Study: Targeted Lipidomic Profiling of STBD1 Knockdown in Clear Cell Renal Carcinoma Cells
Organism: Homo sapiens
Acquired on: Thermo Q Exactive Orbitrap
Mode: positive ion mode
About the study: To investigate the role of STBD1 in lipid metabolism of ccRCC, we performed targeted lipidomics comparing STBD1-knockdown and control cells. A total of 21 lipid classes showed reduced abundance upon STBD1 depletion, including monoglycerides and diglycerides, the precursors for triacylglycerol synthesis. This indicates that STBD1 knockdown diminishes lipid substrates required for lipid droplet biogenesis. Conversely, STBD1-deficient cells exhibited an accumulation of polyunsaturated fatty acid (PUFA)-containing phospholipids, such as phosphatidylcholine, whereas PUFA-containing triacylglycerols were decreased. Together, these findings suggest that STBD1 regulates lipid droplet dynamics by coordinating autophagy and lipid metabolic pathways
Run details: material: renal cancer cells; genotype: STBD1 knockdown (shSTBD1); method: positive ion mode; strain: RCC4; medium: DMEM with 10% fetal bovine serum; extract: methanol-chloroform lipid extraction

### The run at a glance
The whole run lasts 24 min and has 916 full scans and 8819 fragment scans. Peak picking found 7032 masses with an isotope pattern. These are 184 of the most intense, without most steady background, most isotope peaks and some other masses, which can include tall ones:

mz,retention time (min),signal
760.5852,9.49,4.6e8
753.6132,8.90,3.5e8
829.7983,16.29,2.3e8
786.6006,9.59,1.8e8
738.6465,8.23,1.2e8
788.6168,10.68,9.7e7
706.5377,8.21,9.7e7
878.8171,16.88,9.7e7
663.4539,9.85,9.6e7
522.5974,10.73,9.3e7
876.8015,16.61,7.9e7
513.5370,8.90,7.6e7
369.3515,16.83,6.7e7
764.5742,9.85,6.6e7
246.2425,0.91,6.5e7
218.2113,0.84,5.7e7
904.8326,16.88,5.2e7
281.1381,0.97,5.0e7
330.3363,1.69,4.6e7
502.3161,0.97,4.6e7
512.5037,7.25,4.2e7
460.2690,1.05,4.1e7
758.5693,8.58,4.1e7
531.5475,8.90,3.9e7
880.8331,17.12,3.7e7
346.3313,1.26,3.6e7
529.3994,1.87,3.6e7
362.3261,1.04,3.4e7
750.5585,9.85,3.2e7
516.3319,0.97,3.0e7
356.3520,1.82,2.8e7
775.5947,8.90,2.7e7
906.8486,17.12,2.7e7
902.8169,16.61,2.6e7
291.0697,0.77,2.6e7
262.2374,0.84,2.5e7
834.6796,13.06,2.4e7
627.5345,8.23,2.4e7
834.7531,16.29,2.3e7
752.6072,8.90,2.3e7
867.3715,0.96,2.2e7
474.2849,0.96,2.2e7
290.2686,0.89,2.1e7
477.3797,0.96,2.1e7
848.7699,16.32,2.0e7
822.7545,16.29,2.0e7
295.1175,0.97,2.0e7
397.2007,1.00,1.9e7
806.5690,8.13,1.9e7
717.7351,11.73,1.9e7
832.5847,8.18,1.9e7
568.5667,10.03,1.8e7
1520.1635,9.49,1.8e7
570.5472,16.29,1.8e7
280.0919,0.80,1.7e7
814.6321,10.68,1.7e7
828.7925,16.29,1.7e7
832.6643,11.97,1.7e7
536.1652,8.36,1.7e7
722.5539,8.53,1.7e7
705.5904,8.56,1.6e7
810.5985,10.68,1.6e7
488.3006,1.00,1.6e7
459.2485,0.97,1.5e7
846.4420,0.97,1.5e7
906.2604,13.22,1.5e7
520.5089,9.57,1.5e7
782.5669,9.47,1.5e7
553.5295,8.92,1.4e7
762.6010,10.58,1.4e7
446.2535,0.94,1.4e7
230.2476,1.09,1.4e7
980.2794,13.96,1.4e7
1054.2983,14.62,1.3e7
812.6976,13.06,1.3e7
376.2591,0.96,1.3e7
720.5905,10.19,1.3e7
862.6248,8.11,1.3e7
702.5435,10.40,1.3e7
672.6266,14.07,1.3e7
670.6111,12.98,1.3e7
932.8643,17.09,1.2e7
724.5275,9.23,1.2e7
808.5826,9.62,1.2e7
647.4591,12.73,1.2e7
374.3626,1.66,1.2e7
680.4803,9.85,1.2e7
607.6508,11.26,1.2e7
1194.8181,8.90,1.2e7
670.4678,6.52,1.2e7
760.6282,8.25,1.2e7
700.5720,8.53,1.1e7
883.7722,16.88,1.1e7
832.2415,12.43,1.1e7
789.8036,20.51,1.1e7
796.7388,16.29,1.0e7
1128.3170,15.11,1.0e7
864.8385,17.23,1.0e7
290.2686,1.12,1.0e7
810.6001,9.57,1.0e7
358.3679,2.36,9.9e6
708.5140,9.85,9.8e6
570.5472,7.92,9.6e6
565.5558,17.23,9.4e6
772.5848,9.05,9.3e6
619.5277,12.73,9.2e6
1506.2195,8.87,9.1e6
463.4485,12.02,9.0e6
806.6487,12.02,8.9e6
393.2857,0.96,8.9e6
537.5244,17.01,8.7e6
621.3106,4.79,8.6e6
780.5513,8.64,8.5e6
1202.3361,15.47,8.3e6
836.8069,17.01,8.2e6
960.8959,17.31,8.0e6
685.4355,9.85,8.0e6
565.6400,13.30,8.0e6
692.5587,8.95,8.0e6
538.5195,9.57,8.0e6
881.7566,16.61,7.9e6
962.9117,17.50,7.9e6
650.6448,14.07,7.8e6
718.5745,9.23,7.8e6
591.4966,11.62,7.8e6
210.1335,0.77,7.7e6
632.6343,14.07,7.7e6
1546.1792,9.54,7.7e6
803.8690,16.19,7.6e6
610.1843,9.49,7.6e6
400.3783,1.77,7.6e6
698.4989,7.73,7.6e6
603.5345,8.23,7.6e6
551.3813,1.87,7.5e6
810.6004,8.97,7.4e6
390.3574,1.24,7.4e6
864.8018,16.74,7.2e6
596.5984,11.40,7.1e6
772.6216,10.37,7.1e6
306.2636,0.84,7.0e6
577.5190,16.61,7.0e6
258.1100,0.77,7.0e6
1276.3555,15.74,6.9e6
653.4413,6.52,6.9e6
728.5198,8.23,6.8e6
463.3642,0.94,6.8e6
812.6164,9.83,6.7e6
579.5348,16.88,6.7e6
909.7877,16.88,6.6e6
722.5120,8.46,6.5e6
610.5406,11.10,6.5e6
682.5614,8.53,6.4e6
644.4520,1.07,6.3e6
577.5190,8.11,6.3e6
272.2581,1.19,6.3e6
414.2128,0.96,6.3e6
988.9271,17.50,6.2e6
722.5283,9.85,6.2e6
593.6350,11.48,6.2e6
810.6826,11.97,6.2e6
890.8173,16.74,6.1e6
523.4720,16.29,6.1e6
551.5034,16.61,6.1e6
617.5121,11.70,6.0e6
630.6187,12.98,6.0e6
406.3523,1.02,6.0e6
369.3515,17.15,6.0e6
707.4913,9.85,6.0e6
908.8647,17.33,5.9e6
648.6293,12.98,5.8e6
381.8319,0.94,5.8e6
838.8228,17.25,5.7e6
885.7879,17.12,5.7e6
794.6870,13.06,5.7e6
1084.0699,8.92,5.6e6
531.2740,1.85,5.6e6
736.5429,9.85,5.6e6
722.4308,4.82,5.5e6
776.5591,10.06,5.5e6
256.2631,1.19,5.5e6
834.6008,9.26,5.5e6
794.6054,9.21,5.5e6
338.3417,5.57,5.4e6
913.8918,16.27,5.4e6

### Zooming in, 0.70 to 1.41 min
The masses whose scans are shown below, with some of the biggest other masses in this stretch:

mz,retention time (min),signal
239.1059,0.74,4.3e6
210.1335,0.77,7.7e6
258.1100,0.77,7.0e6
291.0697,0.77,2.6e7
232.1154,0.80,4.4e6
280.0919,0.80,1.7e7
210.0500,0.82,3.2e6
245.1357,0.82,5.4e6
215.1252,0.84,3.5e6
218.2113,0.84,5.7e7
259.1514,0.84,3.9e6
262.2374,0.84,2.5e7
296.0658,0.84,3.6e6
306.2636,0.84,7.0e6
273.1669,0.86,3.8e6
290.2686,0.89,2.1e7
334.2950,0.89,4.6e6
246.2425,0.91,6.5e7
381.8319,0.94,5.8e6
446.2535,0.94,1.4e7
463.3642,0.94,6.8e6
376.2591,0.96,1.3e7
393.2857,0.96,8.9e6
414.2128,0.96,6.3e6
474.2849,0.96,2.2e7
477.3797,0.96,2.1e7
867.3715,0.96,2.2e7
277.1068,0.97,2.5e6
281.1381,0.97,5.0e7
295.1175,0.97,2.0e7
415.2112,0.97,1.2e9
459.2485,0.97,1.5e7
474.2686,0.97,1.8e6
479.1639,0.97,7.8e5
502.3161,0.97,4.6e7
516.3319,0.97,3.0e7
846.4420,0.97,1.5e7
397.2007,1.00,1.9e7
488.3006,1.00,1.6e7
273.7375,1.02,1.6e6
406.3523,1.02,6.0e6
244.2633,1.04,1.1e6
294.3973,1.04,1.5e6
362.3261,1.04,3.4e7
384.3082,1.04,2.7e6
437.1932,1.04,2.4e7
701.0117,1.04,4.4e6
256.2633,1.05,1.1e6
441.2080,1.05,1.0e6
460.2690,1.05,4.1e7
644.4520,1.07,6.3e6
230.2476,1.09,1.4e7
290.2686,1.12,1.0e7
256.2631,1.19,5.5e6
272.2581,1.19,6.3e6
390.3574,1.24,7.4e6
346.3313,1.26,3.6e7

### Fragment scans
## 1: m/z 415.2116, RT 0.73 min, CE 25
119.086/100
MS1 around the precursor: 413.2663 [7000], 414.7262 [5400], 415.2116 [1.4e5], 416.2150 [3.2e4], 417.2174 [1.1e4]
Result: Best ion formula, uncertain: C24H31O6+.
Structure candidates, most likely first:
  Schizandrin, COc1cc2c(c(OC)c1OC)-c1c(cc(OC)c(OC)c1OC)CC(C)(O)C(C)C2 as [M+H-H2O]+ (47%)
  Dimethyldibenzylidene sorbitol, Cc1ccc(C2OC3COC(c4ccc(C)c(C)c4)OC3C(C(O)CO)O2)cc1C as [M+H]+ (4%)
  not listed (49%)
Fragment ions:
  119.086: C9H11+

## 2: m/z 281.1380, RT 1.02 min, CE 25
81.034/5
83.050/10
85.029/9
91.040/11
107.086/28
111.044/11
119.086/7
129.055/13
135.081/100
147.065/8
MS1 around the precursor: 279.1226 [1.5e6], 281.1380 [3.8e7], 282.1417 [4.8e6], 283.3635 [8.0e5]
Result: Composition C15H21O5+; not identified further.
Structure candidates for C15H22O6 [M+H-H2O]+, most likely first:
  Cc1ccc(C2OC(CO)C(O)C(C(O)CO)O2)cc1C (10%)
  Cc1ccc(C2OCC(O)C(C(O)C(O)CO)O2)cc1C (5%)
  not listed (85%)
Fragment ions:
  81.034: C5H5O+
  83.050: C5H7O+ (C10H14O4 lost)
  85.029: C4H5O2+ (C11H16O3 lost)
  91.040: C3H7O3+ (C12H14O2 lost)
  107.086: C8H11+ (C7H10O5 lost)
  111.044: C6H7O2+ (C9H14O3 lost)
  119.086: C9H11+ (C6H10O5 lost)
  129.055: C6H9O3+ (C9H12O2 lost)
  135.081: C9H11O+ (C6H10O4 lost)
  147.065: C6H11O4+ (C9H10O lost)

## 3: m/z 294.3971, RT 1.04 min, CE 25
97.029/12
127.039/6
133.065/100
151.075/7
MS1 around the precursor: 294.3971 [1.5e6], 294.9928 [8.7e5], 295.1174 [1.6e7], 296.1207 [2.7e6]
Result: No confident match or formula.

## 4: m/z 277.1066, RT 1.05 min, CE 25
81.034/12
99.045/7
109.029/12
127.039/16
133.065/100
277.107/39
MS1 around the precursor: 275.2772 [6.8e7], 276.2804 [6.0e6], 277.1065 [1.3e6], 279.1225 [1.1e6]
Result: Composition C15H17O5+; not identified further.
Fragment ions:
  81.034: C5H5O+ (C10H12O4 lost)
  99.045: C5H7O2+ (C10H10O3 lost)
  109.029: C6H5O2+ (C9H12O3 lost)
  127.039: C6H7O3+ (C9H10O2 lost)
  133.065: C9H9O+ (C6H8O4 lost)
  277.107: C15H17O5+ (precursor)

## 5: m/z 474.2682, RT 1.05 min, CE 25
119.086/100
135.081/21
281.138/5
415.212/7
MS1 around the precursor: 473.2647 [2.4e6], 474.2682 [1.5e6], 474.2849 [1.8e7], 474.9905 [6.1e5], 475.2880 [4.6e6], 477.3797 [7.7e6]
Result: Low-mass fragments fit 135.081 C9H11O+, 119.086 C9H11+. The spectrum may be mixed.

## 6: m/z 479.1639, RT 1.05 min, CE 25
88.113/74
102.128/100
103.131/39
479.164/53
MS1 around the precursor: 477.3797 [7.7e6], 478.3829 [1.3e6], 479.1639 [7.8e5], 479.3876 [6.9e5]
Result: Low-mass fragments fit 102.128 C6H16N+, 88.113 C5H14N+.

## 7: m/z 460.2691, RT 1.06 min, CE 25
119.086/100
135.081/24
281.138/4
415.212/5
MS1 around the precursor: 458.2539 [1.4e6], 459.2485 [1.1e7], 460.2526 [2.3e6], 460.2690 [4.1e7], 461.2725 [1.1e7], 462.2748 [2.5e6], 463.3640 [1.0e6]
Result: Low-mass fragments fit 135.081 C9H11O+, 119.086 C9H11+.

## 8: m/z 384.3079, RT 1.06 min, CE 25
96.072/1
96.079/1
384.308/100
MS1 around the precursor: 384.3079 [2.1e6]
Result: Composition C20H43NNaO4+; not identified further. This ion alone may not settle the call.

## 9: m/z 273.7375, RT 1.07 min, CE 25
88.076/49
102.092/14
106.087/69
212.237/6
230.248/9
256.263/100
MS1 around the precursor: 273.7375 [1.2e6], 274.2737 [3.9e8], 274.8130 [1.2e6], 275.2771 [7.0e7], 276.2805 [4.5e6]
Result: Not annotated.

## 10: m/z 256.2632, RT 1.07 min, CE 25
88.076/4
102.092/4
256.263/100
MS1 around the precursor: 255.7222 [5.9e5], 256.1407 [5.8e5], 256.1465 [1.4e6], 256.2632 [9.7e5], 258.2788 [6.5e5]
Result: Ion C16H34NO+, likely [M+H]+ of C16H33NO; structure open. The spectrum may be mixed.
Fragment ions:
  88.076: C4H10NO+ (C12H24 lost)
  102.092: C5H12NO+ (C11H22 lost)
  256.263: C16H34NO+ (precursor)

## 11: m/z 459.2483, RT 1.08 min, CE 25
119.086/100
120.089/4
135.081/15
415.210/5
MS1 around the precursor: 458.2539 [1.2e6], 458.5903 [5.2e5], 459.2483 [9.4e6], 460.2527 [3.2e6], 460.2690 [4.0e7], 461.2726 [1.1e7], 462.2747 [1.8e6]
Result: Low-mass fragments fit 119.086 C9H11+. Ranked ion formulas (unconfirmed): C25H35N2O6+ 0.14.

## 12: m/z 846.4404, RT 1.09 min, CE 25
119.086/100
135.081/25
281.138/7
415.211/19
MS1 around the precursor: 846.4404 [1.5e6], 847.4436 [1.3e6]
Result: This mass peaks at the same time as that of scan 1, and the two masses fit one molecule, C24H30O6, as [M+H]+ there and [2M+NH4]+ here. Without that clue: Low-mass fragments fit 135.081 C9H11O+, 119.086 C9H11+.

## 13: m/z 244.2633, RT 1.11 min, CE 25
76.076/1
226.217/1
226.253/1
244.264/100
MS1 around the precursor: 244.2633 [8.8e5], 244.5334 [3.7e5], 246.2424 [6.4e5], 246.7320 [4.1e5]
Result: Best ion formula, uncertain: C15H34NO+.
Structure candidates for C15H33NO [M+H]+, most likely first:
  laurixamine, CCCCCCCCCCCCOCCCN (14%)
  2-[dodecyl(methyl)amino]ethanol, CCCCCCCCCCCCN(C)CCO (11%)
  not listed (75%)
Fragment ions:
  76.076: C3H10NO+ (C12H24 lost)
  226.253: C15H32N+ (H2O lost)
  244.264: C15H34NO+ (precursor)

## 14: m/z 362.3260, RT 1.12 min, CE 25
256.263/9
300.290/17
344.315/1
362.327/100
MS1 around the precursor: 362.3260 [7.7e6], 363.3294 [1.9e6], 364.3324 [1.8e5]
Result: Composition C20H44NO4+; not identified further.

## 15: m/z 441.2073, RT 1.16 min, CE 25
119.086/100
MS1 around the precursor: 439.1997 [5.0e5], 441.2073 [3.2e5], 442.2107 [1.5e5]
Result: Low-mass fragments fit 119.086 C9H11+. Ranked ion formulas (unconfirmed): C24H34NaO4S+ 0.09.

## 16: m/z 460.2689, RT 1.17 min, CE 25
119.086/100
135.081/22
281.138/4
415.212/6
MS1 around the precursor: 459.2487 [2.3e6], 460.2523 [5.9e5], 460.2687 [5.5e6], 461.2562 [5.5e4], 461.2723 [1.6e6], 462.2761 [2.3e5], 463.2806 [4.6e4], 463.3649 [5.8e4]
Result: Low-mass fragments fit 135.081 C9H11O+, 119.086 C9H11+.

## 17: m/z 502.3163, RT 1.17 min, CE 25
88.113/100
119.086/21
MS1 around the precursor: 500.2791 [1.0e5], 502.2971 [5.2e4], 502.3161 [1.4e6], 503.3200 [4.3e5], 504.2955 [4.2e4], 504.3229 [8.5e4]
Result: Level 4: C29H44NO6+.
Fragment ions:
  119.086: C9H11+

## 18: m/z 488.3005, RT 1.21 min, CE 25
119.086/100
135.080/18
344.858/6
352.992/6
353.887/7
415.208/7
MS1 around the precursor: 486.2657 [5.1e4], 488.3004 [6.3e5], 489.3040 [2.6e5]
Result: Best ion formula, uncertain: C28H42NO6+. A better scan would help confirm this.
Fragment ions:
  119.086: C9H11+
  135.080: C9H11O+

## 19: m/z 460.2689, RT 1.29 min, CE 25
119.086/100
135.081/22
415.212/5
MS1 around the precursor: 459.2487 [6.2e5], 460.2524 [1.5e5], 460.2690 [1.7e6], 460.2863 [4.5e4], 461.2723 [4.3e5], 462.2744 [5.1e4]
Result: Ranked ion formulas (unconfirmed): C26H38NO6+ 0.81. Assuming C26H38NO6+: fragment formulas: 415.212 C24H31O6+, 135.081 C9H11O+, 119.086 C9H11+.

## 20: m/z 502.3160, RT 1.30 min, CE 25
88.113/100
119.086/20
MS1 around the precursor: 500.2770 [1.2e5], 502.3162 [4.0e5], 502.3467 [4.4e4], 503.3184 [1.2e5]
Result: Best ion formula, uncertain: C29H44NO6+. This spectrum alone may not be enough to confirm it.
Fragment ions:
  119.086: C9H11+

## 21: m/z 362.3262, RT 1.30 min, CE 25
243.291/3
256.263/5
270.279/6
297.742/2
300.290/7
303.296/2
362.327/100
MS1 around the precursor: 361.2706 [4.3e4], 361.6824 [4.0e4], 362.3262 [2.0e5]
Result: Best ion formula, uncertain: C20H44NO4+.

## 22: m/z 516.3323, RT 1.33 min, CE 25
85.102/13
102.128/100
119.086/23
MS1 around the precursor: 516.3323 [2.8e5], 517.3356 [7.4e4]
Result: Ranked ion formulas (unconfirmed): C30H46NO6+ 0.89. Assuming C30H46NO6+: fragment formulas: 119.086 C9H11+, 102.128 C6H16N+, 85.102 C6H13+.

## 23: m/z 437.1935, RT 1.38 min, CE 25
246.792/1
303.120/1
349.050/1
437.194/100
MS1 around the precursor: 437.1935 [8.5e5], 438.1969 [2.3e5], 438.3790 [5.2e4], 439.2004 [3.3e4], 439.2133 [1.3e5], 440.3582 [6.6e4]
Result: Best ion formula, uncertain: C24H30NaO6+. A better scan would help confirm this.

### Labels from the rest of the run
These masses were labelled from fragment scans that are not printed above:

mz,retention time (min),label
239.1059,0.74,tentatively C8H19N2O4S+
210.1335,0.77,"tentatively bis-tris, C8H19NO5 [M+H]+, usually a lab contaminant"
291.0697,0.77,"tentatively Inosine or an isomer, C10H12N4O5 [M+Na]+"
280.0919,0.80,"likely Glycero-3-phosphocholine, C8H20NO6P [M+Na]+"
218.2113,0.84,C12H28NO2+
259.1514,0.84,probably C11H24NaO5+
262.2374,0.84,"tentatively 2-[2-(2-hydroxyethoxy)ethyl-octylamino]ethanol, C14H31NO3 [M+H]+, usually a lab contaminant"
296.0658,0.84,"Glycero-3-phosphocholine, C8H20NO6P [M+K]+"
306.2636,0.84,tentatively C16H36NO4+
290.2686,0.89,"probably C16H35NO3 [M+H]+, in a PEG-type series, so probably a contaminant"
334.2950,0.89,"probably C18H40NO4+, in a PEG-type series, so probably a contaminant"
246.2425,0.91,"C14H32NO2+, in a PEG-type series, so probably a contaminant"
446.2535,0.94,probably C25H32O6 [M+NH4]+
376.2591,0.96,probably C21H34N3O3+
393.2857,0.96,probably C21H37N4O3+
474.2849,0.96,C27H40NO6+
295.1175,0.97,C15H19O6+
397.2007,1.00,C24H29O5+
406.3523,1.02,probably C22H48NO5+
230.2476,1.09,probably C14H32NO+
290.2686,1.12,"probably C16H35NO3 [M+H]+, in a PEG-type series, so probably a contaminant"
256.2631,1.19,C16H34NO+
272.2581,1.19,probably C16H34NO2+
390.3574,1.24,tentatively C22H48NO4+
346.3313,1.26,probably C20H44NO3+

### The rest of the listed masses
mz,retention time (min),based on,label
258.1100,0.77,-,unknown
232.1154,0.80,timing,"probably [M+Na]+ of the molecule that gives 210.1335 (tentatively bis-tris), usually a lab contaminant"
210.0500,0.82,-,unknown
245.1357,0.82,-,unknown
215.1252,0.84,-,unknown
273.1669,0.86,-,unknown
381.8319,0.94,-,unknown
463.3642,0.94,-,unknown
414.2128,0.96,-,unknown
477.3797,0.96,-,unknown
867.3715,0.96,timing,probably [2M+K]+ of the molecule that gives 415.2112 (tentatively C24H30O6)
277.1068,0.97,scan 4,C15H17O5+
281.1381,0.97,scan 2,C15H21O5+
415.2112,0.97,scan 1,"tentatively C24H31O6+, which with 846.4420 and 867.3715 fits [M+H]+ of C24H30O6"
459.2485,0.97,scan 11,unknown
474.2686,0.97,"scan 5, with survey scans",probably an isotope peak of 473.2647
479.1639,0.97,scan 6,unknown
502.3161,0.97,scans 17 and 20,C29H44NO6+
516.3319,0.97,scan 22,unknown
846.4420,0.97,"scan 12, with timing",probably [2M+NH4]+ of the molecule that gives 415.2112 (tentatively C24H30O6)
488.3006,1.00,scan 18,tentatively C28H42NO6+
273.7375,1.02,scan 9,unknown
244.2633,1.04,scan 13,tentatively C15H34NO+
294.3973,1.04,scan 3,unknown
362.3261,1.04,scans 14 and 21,probably C20H44NO4+
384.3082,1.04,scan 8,probably C20H43NNaO4+
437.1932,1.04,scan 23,tentatively C24H30NaO6+
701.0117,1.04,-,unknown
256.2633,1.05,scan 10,probably C16H33NO [M+H]+ (the spectrum may be mixed)
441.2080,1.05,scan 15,unknown
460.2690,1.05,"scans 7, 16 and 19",unknown
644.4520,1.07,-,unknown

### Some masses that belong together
- At 0.77 min, 2 masses probably come from one molecule, tentatively bis-tris (C8H19NO5), usually a lab contaminant: 210.1335 [M+H]+ and 232.1154 [M+Na]+.
- At 0.97 min, 3 masses probably come from one molecule, C24H30O6: 415.2112 [M+H]+, 846.4420 [2M+NH4]+ and 867.3715 [2M+K]+.